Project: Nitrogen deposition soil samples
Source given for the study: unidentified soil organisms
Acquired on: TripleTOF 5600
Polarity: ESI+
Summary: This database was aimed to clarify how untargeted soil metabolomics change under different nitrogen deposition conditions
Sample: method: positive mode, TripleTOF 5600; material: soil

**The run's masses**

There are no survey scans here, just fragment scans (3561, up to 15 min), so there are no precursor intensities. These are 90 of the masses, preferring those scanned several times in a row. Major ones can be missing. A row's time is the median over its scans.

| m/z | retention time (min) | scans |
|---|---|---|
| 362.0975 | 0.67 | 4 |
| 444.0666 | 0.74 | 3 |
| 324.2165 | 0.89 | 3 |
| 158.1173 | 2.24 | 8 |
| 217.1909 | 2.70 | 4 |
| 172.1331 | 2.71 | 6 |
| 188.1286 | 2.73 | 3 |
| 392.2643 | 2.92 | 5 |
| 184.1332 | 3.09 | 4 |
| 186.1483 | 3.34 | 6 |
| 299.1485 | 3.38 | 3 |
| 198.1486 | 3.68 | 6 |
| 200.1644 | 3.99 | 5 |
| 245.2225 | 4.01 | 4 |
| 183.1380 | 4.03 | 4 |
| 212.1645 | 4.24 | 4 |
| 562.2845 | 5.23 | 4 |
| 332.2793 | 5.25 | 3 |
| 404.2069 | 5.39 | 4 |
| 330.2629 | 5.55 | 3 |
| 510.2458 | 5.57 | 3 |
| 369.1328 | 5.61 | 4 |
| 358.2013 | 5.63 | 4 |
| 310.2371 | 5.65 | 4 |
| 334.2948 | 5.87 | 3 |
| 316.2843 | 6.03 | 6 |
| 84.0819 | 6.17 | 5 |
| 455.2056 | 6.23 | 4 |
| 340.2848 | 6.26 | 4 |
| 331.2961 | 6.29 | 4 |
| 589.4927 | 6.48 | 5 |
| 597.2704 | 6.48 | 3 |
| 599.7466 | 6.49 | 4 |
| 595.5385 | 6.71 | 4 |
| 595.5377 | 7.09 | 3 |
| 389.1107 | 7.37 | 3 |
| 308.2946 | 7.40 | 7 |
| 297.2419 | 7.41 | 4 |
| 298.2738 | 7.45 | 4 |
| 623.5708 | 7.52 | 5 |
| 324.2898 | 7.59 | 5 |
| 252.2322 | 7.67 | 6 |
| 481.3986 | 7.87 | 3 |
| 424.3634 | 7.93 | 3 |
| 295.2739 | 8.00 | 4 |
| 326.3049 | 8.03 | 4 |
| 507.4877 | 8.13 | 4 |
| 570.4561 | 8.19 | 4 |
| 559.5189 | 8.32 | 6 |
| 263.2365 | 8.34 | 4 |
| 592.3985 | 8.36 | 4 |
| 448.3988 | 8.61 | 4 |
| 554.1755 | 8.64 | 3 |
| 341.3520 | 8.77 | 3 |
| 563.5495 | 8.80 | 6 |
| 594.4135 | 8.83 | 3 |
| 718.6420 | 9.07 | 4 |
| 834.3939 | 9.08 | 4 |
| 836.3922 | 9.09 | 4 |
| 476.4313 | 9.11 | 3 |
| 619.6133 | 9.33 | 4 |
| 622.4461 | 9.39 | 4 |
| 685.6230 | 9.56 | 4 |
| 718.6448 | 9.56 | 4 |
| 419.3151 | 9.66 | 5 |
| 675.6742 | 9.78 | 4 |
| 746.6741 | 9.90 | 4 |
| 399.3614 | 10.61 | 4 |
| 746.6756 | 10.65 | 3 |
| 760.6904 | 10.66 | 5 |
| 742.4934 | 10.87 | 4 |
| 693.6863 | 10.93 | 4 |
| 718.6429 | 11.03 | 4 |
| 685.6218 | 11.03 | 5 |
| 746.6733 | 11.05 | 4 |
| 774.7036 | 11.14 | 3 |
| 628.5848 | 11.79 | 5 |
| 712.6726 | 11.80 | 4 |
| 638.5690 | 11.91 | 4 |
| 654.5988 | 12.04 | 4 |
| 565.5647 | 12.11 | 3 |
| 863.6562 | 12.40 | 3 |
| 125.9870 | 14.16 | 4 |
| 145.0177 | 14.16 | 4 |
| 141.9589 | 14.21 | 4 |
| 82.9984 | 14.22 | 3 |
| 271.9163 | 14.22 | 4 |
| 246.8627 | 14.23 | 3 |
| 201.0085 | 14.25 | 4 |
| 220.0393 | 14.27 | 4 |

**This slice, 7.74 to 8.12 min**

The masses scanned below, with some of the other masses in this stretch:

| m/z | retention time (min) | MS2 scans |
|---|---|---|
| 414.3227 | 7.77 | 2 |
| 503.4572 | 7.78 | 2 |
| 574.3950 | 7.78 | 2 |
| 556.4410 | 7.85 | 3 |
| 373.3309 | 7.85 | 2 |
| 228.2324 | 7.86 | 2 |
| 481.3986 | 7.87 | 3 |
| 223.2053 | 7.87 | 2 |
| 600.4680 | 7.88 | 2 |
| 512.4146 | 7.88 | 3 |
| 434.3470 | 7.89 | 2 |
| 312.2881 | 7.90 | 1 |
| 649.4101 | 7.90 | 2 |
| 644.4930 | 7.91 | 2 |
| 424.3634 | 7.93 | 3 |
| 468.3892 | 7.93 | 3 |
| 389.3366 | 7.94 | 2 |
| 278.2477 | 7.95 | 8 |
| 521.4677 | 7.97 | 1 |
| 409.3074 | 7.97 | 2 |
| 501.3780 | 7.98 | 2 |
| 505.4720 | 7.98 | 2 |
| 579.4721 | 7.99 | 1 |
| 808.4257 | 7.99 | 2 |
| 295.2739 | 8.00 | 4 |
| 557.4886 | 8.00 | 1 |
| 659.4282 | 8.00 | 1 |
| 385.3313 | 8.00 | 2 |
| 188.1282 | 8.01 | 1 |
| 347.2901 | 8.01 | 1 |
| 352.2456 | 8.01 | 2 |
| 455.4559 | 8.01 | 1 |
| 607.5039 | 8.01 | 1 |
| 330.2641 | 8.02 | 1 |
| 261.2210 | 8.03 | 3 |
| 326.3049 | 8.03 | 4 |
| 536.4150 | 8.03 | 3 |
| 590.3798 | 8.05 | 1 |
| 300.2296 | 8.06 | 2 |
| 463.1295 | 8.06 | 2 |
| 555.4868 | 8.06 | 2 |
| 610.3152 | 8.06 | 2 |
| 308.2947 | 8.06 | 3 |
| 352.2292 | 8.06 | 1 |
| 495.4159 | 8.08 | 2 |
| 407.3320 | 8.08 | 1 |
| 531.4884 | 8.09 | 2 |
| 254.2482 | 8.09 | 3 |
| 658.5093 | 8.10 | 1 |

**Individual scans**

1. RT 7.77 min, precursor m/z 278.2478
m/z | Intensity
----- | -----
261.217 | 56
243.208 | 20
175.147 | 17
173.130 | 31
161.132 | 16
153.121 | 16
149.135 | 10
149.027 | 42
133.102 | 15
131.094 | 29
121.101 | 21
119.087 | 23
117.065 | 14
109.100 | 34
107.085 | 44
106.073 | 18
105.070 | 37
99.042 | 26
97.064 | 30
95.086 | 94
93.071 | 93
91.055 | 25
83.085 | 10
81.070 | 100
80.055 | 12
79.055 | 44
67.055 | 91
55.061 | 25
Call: Ion formula C18H32NO+; adduct and structure open.
Peak assignments:
  243.208 C18H27+
  175.147 C13H19+
  161.132 C12H17+
  133.102 C10H13+
  121.101 C9H13+
  109.100 C8H13+
  107.085 C8H11+
  105.070 C8H9+
  97.064 C6H9O+
  95.086 C7H11+
  93.071 C7H9+
  91.055 C7H7+
  83.085 C6H11+
  81.070 C6H9+
  79.055 C6H7+
  67.055 C5H7+

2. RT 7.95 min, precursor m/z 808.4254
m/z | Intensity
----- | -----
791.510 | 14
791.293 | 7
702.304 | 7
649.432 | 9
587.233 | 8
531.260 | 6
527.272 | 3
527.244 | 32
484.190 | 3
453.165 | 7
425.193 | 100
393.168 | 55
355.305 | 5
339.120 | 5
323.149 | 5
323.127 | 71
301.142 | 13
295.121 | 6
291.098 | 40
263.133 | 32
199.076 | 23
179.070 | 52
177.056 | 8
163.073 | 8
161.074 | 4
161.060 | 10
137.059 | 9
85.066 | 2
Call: Ion formula probably C45H62NO12+.
Peak assignments:
  531.260 C29H39O9+
  323.149 C17H23O6+
  323.127 C20H19O4+
  301.142 C18H21O4+
  199.076 C13H11O2+
  179.070 C10H11O3+
  177.056 C10H9O3+
  161.060 C10H9O2+
  137.059 C8H9O2+

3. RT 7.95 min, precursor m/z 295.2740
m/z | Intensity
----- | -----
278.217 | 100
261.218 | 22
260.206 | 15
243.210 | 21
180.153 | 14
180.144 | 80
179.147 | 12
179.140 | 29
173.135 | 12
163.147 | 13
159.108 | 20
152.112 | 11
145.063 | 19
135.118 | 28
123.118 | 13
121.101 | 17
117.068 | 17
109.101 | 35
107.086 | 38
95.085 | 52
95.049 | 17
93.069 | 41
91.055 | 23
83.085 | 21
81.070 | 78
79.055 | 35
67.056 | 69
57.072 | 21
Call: Ion formula C18H35N2O+; adduct and structure open. Another ion of the same compound would help confirm this.

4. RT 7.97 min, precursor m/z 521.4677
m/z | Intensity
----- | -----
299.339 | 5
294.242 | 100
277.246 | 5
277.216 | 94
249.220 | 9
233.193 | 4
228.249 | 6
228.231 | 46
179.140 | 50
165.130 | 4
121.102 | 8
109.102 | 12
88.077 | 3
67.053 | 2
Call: Candidate ion formulas, none certain: C32H61N2O3+ 0.69. If right, neutral C32H60N2O3, [M+H]+. Assuming C32H61N2O3+: assigned ions: 294.242 C18H32NO2+, 277.246 C14H33N2O3+, 277.216 C18H29O2+, 228.231 C14H30NO+, 179.140 C7H19N2O3+, 121.102 C9H13+, 109.102 C8H13+.

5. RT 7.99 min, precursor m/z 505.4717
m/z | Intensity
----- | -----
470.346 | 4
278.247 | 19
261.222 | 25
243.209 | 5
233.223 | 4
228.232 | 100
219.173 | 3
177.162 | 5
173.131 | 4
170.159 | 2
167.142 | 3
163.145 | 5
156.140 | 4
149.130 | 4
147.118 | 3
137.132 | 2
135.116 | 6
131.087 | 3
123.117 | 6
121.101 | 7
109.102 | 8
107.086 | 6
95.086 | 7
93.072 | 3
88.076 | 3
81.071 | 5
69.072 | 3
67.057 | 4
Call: Ion formula probably C32H61N2O2+.
Ranked candidates for C32H57NO2 [M+NH4]+:
  CCC=CCC=CCC=CCCCCCCCC(=O)NC(=O)CCCCCCCCCCCCC (in silico), p=20%
  not listed, p=80%
Peak assignments:
  278.247 C18H32NO+
  261.222 C18H29O+
  228.232 C14H30NO+
  173.131 C13H17+
  163.145 C7H19N2O2+
  135.116 C10H15+
  123.117 C9H15+
  121.101 C9H13+
  109.102 C8H13+
  107.086 C8H11+
  95.086 C7H11+
  81.071 C6H9+

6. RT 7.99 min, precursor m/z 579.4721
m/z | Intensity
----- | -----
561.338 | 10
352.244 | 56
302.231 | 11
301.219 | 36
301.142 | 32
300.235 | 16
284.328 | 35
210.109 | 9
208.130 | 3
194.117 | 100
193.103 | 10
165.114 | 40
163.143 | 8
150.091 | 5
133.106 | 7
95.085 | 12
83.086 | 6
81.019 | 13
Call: Fragments with one fitting formula: 163.143 C7H19N2O2+, 83.086 C6H11+.

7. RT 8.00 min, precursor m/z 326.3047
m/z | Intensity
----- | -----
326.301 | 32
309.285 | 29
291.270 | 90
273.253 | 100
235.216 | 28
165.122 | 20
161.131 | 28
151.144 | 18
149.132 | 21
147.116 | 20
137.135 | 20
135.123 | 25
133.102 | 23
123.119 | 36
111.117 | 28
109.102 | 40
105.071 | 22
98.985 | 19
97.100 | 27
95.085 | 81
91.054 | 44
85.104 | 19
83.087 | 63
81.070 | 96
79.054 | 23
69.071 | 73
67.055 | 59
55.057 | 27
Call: Ion formula C20H40NO2+; adduct and structure open.
Peak assignments:
  291.270 C20H35O+
  161.131 C12H17+
  149.132 C11H17+
  147.116 C11H15+
  133.102 C10H13+
  111.117 C8H15+
  109.102 C8H13+
  105.071 C8H9+
  97.100 C7H13+
  95.085 C7H11+
  91.054 C7H7+
  83.087 C6H11+
  81.070 C6H9+
  79.054 C6H7+
  69.071 C5H9+
  67.055 C5H7+

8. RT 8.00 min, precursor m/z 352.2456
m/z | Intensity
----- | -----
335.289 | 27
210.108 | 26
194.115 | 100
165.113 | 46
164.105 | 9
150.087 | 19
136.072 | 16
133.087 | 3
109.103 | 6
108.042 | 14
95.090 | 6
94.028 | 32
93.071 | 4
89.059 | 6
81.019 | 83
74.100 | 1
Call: Likely formula C18H35NO4 ([M+Na]+, ion C18H35NNaO4+).
Ranked candidates for C18H35NO4 [M+Na]+:
  CCCCCCCCC1OOC(CCCCCCCC(N)=O)O1 (in silico), p=19%
  not listed, p=81%
Peak assignments:
  210.108 C9H17NNaO3+
  194.115 C9H17NNaO2+
  165.113 C7H17O4+
  164.105 C8H15NNaO+
  136.072 C6H11NNaO+
  109.103 C8H13+
  108.042 C4H7NNaO+
  93.071 C7H9+

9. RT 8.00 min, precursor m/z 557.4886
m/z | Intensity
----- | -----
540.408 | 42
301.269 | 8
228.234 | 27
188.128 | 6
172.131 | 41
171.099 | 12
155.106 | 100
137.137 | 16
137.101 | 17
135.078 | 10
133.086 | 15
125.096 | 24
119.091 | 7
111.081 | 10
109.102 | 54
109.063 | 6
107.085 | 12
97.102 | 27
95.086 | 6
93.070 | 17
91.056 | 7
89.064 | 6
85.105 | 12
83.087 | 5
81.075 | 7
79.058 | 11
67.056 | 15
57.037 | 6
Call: Ion formula probably C32H65N2O5+.
Peak assignments:
  228.234 C14H30NO+
  188.128 C9H18NO3+
  172.131 C9H18NO2+
  155.106 C9H15O2+
  125.096 C8H13O+
  111.081 C7H11O+
  109.102 C8H13+
  107.085 C8H11+
  97.102 C7H13+
  95.086 C7H11+
  93.070 C7H9+
  91.056 C7H7+
  83.087 C6H11+
  67.056 C5H7+

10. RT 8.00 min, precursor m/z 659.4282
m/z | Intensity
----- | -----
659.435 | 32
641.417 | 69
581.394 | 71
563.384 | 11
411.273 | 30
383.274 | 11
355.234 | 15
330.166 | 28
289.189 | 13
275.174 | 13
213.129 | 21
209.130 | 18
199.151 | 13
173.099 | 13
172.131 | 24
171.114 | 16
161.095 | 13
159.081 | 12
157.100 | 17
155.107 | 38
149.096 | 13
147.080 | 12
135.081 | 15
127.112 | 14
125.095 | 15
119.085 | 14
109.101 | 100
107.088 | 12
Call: Likely Fucoxanthin, CC(=O)OC1CC(C)(C)C(=C=CC(C)=CC=CC(C)=CC=CC=C(C)C=CC=C(C)C(=O)CC23OC2(C)CC(O)CC3(C)C)C(C)(O)C1 or a close isomer (C42H58O6, [M+H]+). Class: Prenol lipids.
Ranked candidates for C42H58O6 [M+H]+:
  Fucoxanthin, CC(=O)OC1CC(C)(C)C(=C=CC(C)=CC=CC(C)=CC=CC=C(C)C=CC=C(C)C(=O)CC23OC2(C)CC(O)CC3(C)C)C(C)(O)C1, p=41%
  CC(=O)OC1CC(O)C(=C=C(C)C(C)=CC=CC(C)=CC=CC=C(C)C=CC=C(C)C(=O)CC23OC2(C)CC(O)CC3(C)C)C(C)(C)C1, p=6%
  not listed, p=53%
Peak assignments:
  659.435 C42H59O6+ (precursor)
  641.417 C42H57O5+
  581.394 C40H53O3+
  563.384 C40H51O2+
  411.273 C23H39O6+
  383.274 C29H35+
  213.129 C15H17O+
  161.095 C11H13O+
  159.081 C11H11O+
  157.100 C12H13+
  155.107 C9H15O2+
  149.096 C10H13O+
  147.080 C10H11O+
  135.081 C9H11O+
  127.112 C8H15O+
  125.095 C8H13O+
  119.085 C9H11+
  109.101 C8H13+

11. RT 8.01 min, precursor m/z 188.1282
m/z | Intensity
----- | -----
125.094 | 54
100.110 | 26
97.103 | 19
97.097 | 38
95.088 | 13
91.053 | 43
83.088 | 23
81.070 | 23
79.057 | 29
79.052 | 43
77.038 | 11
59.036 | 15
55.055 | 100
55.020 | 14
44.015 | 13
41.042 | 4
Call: Ion formula probably C9H18NO3+. The call may need more than this one scan.
Ranked candidates for C9H17NO3 [M+H]+:
  9-amino-9-oxononanoic acid, NC(=O)CCCCCCCC(=O)O, p=24%
  not listed, p=76%
Peak assignments:
  100.110 C6H14N+
  97.103 C7H13+
  91.053 C7H7+
  81.070 C6H9+
  77.038 C6H5+
  55.055 C4H7+

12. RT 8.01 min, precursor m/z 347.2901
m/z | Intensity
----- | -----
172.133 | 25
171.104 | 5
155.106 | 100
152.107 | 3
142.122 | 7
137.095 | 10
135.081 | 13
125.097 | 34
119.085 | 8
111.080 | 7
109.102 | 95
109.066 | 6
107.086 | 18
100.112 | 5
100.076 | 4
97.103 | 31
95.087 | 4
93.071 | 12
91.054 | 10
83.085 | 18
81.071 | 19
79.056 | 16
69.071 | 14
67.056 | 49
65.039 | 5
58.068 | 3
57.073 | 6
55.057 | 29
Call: Comes out with scan 8, and together they fit one molecule, C18H35NO4, as [M+Na]+ there and [M+NH4]+ here. The ion is then C18H39N2O4+.
Peak assignments:
  172.133 C9H18NO2+
  155.106 C9H15O2+
  142.122 C8H16NO+
  137.095 C9H13O+
  135.081 C9H11O+
  125.097 C8H13O+
  119.085 C9H11+
  111.080 C7H11O+
  109.102 C8H13+
  109.066 C7H9O+
  107.086 C8H11+
  100.112 C6H14N+
  97.103 C7H13+
  95.087 C7H11+
  93.071 C7H9+
  91.054 C7H7+
  83.085 C6H11+
  81.071 C6H9+
  79.056 C6H7+
  69.071 C5H9+
  65.039 C5H5+

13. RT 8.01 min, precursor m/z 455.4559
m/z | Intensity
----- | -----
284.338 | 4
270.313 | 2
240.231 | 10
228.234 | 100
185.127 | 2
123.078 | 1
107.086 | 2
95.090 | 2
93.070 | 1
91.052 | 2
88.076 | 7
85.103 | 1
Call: Ion formula C28H59N2O2+; adduct and structure open.
Peak assignments:
  240.231 C15H30NO+
  228.234 C14H30NO+
  88.076 C4H10NO+

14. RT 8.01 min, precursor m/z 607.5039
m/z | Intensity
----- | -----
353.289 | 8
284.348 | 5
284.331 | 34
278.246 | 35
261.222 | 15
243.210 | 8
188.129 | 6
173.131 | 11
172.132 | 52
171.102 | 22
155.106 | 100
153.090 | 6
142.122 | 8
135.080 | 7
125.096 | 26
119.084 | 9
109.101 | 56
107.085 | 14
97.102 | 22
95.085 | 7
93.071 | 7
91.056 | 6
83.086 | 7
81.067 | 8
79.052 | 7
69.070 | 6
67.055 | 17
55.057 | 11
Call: Fragments with one fitting formula: 97.102 C7H13+, 93.071 C7H9+, 83.086 C6H11+, 69.070 C5H9+, 67.055 C5H7+. Candidate ion formulas, none certain: C36H67N2O5+ 0.33.

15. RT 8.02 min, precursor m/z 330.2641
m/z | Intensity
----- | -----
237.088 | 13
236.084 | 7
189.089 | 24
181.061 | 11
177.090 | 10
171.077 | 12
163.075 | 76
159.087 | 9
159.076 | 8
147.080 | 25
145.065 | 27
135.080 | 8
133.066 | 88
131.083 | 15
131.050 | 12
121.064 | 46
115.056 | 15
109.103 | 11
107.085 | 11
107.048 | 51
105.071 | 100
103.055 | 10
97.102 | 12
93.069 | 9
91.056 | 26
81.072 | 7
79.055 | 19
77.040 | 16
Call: Appears at about the same time as scan 8, and together they fit one molecule, C18H35NO4, as [M+Na]+ there and [M+H]+ here. So this ion is probably C18H36NO4+.
Peak assignments:
  177.090 C11H13O2+
  163.075 C10H11O2+
  147.080 C10H11O+
  145.065 C10H9O+
  135.080 C9H11O+
  133.066 C9H9O+
  131.050 C9H7O+
  121.064 C8H9O+
  115.056 C9H7+
  107.085 C8H11+
  107.048 C7H7O+
  105.071 C8H9+
  103.055 C8H7+
  97.102 C7H13+
  93.069 C7H9+
  91.056 C7H7+
  79.055 C6H7+
  77.040 C6H5+

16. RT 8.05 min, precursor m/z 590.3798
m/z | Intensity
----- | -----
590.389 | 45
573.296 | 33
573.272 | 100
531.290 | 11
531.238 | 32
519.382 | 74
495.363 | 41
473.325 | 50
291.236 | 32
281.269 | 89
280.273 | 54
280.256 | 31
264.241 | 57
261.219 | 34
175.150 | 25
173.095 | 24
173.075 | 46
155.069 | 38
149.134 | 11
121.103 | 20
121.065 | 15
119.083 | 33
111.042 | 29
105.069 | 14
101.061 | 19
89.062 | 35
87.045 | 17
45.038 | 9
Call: Fragments with one fitting formula: 149.134 C11H17+, 87.045 C4H7O2+.

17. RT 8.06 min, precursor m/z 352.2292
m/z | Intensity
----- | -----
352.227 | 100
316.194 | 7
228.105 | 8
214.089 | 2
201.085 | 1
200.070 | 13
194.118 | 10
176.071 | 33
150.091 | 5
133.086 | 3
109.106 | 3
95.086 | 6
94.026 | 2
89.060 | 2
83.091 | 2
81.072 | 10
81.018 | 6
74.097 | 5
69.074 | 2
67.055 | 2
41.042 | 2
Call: Fragments with one fitting formula: 95.086 C7H11+, 89.060 C4H9O2+, 74.097 C4H12N+, 67.055 C5H7+.

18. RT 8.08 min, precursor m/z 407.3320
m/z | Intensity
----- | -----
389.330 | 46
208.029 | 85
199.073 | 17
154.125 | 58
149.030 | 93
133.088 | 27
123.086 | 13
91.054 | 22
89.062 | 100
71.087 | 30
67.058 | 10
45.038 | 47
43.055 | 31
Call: Fragments with one fitting formula: 71.087 C5H11+, 43.055 C3H7+.

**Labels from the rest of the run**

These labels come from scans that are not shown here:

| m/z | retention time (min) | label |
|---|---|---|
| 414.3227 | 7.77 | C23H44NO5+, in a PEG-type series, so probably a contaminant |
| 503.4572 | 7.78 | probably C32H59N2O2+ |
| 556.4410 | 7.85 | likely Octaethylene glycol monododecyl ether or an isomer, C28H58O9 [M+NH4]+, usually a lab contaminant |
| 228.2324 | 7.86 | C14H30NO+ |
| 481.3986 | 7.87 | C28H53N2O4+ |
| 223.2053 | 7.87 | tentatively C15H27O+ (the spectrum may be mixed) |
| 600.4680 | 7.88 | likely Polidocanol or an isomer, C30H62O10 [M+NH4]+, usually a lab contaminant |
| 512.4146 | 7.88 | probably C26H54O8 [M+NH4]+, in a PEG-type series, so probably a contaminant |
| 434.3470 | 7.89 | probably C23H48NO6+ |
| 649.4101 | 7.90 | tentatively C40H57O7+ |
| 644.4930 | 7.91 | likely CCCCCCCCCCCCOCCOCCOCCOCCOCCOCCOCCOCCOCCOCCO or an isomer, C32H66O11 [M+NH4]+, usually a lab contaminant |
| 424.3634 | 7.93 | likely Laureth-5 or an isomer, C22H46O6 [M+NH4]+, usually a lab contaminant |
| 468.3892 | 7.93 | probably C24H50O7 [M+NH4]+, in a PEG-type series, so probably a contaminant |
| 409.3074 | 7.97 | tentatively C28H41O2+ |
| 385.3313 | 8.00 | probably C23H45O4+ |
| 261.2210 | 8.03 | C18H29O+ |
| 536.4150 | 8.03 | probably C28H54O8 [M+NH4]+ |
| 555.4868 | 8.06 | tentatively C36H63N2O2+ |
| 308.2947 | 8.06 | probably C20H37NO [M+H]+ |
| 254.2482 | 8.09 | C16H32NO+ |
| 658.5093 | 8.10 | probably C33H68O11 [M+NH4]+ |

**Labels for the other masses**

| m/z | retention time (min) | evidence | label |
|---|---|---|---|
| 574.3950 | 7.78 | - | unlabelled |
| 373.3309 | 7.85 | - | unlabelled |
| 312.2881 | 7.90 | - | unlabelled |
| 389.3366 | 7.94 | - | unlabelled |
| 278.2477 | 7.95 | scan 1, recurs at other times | C18H32NO+ (perhaps background, or a peak's tail) |
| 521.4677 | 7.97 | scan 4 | unlabelled |
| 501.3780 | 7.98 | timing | probably [M+H-H2O]+ of the molecule that gives 536.4150 (C28H54O8) |
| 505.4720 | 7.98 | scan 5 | tentatively C32H61N2O2+ |
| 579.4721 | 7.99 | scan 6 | unlabelled |
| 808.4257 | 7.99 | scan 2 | tentatively C45H62NO12+ |
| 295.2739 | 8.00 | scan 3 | probably C18H35N2O+ |
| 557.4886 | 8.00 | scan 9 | tentatively C32H65N2O5+ |
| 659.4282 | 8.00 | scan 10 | likely Fucoxanthin or an isomer, C42H58O6 [M+H]+ |
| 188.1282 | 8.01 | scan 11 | tentatively C9H18NO3+ |
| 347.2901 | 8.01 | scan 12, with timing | probably [M+NH4]+ of the molecule that gives 352.2456 (C18H35NO4) |
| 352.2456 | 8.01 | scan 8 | probably C18H35NO4 [M+Na]+ |
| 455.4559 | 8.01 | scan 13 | C28H59N2O2+ |
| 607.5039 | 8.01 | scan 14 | unlabelled |
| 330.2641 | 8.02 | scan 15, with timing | probably [M+H]+ of the molecule that gives 352.2456 (C18H35NO4) |
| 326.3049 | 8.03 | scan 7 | C20H40NO2+ |
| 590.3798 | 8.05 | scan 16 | unlabelled |
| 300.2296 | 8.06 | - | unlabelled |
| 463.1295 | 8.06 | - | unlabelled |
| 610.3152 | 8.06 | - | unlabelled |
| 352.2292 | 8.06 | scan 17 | unlabelled |
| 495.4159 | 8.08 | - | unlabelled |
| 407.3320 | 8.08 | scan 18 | unlabelled |
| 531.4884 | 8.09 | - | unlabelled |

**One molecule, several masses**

- At 8.01 min, 3 masses probably come from one molecule, C18H35NO4: 352.2456 [M+Na]+, 330.2641 [M+H]+ and 347.2901 [M+NH4]+.
- At 8.03 min, 2 masses probably come from one molecule, C28H54O8: 536.4150 [M+NH4]+ and 501.3780 [M+H-H2O]+.